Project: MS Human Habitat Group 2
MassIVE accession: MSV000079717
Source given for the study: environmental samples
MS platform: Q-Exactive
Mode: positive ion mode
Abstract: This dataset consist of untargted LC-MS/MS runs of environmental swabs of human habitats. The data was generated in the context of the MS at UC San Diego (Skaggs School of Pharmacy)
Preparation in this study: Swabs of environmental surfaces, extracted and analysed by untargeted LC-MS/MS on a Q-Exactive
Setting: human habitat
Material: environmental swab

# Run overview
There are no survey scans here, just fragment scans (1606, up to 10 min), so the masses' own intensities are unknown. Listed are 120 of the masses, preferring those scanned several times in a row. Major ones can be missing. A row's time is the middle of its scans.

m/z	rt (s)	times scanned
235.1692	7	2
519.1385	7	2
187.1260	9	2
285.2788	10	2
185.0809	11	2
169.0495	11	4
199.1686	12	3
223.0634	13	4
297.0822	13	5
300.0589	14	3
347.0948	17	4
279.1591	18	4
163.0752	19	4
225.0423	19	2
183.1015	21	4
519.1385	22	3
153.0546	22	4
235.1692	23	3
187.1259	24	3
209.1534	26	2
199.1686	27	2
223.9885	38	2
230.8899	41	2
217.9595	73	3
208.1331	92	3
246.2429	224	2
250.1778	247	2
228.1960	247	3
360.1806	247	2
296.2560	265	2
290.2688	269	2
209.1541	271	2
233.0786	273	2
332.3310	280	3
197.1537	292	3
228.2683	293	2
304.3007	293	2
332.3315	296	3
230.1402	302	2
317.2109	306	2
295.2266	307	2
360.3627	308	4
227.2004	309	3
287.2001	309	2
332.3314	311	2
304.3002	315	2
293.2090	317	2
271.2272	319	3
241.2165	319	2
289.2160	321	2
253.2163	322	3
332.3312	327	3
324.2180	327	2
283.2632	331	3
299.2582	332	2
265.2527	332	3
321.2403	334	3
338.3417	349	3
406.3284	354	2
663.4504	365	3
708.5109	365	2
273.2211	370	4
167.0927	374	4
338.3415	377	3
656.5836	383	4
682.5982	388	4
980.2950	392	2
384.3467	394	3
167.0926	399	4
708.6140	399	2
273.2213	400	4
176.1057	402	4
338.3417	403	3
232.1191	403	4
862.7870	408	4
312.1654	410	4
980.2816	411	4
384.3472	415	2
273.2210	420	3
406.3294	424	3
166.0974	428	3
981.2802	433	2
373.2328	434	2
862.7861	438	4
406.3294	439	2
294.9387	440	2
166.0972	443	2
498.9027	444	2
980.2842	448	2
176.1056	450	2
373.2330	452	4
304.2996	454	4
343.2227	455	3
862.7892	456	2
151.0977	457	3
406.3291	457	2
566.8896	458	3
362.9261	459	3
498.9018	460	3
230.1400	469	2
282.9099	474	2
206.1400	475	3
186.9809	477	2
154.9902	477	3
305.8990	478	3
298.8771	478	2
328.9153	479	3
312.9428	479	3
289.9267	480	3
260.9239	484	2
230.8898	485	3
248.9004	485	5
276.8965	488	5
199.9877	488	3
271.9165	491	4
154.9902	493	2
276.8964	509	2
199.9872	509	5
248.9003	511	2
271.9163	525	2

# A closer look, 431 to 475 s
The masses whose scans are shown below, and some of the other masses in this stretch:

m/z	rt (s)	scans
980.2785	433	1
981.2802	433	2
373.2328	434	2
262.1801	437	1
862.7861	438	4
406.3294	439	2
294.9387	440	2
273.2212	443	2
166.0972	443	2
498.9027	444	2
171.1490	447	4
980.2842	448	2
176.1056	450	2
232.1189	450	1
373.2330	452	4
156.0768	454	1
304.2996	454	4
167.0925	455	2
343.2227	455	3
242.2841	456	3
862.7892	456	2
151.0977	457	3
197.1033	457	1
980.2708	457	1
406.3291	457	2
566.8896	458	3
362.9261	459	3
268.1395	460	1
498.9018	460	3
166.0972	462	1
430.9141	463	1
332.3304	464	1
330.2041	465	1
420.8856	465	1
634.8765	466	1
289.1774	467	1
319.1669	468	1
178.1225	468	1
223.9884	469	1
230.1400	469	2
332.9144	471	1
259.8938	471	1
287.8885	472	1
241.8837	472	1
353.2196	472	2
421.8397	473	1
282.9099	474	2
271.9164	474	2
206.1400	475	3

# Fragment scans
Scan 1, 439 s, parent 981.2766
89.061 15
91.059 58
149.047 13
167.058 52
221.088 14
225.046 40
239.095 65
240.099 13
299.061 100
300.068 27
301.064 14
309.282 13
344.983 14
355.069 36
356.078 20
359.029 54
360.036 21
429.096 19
Reads as siloxane background ion.

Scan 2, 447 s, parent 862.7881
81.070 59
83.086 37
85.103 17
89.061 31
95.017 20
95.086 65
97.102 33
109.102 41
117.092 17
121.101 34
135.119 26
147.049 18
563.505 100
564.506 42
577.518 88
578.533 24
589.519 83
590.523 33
[M+NH4]+ of TG 51:2, C54H100O6 (rule-based lipid annotation).
Fragment ions:
81.070 C6H9+
83.086 C6H11+
95.086 C7H11+
97.102 C7H13+
109.102 C8H13+
121.101 C9H13+
563.505 C36H67O4+
577.518 C37H69O4+
589.519 C38H69O4+

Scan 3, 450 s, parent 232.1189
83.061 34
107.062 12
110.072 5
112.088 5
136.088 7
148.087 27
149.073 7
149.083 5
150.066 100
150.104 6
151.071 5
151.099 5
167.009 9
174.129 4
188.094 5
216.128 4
Best ion formula, uncertain: C11H14N5O+. Another ion of the same compound would help confirm this.
Fragment ions:
83.061 C4H7N2+ loss of C7H7N3O
110.072 C5H8N3+ loss of C6H6N2O
136.088 C7H10N3+ loss of C4H4N2O
148.087 C8H10N3+ loss of C3H4N2O
149.083 C7H9N4+ loss of C4H5NO
150.066 C7H8N3O+ loss of C4H6N2
188.094 C9H10N5+ loss of C2H4O

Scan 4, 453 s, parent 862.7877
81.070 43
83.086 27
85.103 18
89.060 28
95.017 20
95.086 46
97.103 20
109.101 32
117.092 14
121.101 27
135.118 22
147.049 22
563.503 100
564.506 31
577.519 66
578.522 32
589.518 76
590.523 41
Lipid: TG 51:2 (C54H100O6, [M+NH4]+).
Fragment ions:
81.070 C6H9+
83.086 C6H11+
95.086 C7H11+
109.101 C8H13+
117.092 C6H13O2+
121.101 C9H13+
563.503 C36H67O4+
577.519 C37H69O4+

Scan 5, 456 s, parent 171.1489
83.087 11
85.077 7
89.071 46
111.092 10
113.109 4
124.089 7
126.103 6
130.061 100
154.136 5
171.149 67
Best ion formula, uncertain: C9H19N2O+.

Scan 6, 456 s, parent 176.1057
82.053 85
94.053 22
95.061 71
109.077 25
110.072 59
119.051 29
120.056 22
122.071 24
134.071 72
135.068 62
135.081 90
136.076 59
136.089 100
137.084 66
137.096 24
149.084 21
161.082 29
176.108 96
Low-mass fragments fit 136.076 C8H10NO+, 135.081 C9H11O+, 134.071 C7H8N3+, 122.071 C6H8N3+, 120.056 C6H6N3+, 110.072 C5H8N3+, 109.077 C6H9N2+.

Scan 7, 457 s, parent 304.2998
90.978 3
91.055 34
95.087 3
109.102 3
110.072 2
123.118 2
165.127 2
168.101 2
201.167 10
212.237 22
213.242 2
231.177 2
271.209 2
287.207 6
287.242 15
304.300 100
Likely Benzododecinium, CCCCCCCCCCCC[N+](C)(C)Cc1ccccc1 or a close isomer (C21H38N, [M]+). Class: Benzene and substituted derivatives. This scan alone may not settle the call.
Fragment ions:
91.055 C7H7+
95.087 C7H11+
109.102 C8H13+ loss of C13H25N
212.237 C14H30N+ loss of C7H8
304.300 C21H38N+ (precursor)

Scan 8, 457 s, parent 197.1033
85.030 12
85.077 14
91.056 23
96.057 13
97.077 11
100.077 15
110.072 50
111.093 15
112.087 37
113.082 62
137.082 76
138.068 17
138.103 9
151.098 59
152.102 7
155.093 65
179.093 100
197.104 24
Likely formula C8H12N4O2 ([M+H]+, ion C8H13N4O2+).
Fragment ions:
110.072 C5H8N3+ loss of C3H5NO2
112.087 C5H10N3+ loss of C3H3NO2
113.082 C4H9N4+ loss of C4H4O2
137.082 C6H9N4+ loss of C2H4O2
138.103 C7H12N3+ loss of CHNO2
151.098 C7H11N4+ loss of CH2O2
155.093 C6H11N4O+ loss of C2H2O
179.093 C8H11N4O+ loss of H2O
197.104 C8H13N4O2+ (precursor)

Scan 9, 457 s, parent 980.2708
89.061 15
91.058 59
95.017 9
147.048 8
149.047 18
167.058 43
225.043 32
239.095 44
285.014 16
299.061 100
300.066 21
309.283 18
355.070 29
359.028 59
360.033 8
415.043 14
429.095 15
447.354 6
Reads as siloxane background ion.

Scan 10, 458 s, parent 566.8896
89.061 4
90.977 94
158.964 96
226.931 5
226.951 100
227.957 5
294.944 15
Reads as salt cluster ion.

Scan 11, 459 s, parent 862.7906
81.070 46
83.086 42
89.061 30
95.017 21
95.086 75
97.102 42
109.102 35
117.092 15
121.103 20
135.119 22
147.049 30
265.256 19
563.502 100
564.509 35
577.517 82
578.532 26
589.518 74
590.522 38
Low-mass fragments fit 109.102 C8H13+, 97.102 C7H13+, 95.086 C7H11+, 83.086 C6H11+, 81.070 C6H9+.

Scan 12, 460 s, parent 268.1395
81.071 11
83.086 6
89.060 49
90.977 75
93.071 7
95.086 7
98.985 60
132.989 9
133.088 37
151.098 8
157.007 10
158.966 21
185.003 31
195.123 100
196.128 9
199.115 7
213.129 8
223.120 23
Best ion formula, uncertain: C10H22NO7+. The call may need more than this one scan.

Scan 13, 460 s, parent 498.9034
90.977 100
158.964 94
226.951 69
Reads as salt cluster ion.

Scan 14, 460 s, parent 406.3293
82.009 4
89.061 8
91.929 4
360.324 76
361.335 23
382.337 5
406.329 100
Precursor loses CH2O2 to 360.324. Low-mass fragments fit 89.061 C4H9O2+.

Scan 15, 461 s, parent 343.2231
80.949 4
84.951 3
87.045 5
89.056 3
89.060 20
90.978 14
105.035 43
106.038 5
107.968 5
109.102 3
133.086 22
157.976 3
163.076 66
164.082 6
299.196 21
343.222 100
Low-mass fragments fit 133.086 C6H13O3+, 89.060 C4H9O2+.

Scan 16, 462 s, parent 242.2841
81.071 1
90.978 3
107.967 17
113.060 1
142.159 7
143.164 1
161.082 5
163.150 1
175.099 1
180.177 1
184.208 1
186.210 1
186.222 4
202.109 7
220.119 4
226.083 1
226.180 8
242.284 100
Ion formula C16H36N+; adduct and structure open.

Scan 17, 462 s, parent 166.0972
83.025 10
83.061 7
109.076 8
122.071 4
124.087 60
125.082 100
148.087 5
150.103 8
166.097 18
Ion formula C8H12N3O+; adduct and structure open. This scan alone may not settle the call.

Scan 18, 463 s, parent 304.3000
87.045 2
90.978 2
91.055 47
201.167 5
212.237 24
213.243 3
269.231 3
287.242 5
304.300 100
Likely Benzododecinium, CCCCCCCCCCCC[N+](C)(C)Cc1ccccc1 or a close isomer (C21H38N, [M]+). Class: Benzene and substituted derivatives. This scan alone may not settle the call.
Fragment ions:
91.055 C7H7+
212.237 C14H30N+ loss of C7H8
304.300 C21H38N+ (precursor)

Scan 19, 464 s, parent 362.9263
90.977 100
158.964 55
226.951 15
Reads as salt cluster ion.

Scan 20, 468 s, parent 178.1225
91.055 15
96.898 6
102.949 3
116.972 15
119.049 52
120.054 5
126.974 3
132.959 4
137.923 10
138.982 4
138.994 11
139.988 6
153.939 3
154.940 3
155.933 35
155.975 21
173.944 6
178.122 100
Best ion formula, uncertain: C11H16NO+.

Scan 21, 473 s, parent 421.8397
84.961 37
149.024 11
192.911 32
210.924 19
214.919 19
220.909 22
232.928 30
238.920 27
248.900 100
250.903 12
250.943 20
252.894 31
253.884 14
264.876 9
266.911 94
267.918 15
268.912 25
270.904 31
Reads as inorganic or metal-containing ion.

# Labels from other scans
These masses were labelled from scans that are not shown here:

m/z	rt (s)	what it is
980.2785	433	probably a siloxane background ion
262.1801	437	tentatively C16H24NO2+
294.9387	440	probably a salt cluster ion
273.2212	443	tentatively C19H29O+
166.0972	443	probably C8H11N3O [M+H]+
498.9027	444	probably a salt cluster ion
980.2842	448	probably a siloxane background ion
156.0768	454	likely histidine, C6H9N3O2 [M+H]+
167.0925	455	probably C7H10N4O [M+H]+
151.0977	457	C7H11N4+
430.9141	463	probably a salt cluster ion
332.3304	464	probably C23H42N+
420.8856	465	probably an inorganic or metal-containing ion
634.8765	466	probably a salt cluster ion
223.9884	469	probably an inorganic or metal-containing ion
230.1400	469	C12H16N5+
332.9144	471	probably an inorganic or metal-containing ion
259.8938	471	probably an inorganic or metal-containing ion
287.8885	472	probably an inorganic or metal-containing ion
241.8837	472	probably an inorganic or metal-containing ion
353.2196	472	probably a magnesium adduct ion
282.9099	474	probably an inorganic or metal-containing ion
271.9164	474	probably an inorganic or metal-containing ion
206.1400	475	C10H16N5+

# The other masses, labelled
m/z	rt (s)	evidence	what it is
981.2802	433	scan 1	probably a siloxane background ion
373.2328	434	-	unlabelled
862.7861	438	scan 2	TG 51:2, C54H100O6 [M+NH4]+
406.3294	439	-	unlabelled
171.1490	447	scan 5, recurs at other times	tentatively C9H19N2O+ (perhaps background, or a peak's tail)
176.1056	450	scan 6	unlabelled
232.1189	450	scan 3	tentatively C11H14N5O+
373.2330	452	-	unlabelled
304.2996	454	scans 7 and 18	likely Benzododecinium or an isomer, C21H38N [M]+, usually a lab contaminant
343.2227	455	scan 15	unlabelled
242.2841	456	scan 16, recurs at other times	probably C16H36N+ (perhaps background, or a peak's tail)
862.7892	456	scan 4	TG 51:2, C54H100O6 [M+NH4]+
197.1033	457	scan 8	probably C8H12N4O2 [M+H]+
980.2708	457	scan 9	probably a siloxane background ion
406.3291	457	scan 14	unlabelled
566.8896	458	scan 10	probably a salt cluster ion
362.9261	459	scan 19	probably a salt cluster ion
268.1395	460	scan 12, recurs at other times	tentatively C10H22NO7+ (perhaps background, or a peak's tail)
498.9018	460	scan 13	probably a salt cluster ion
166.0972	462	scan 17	probably C8H12N3O+
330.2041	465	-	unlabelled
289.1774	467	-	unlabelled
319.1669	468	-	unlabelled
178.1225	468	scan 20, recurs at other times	tentatively C11H16NO+ (perhaps background, or a peak's tail)
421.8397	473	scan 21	probably an inorganic or metal-containing ion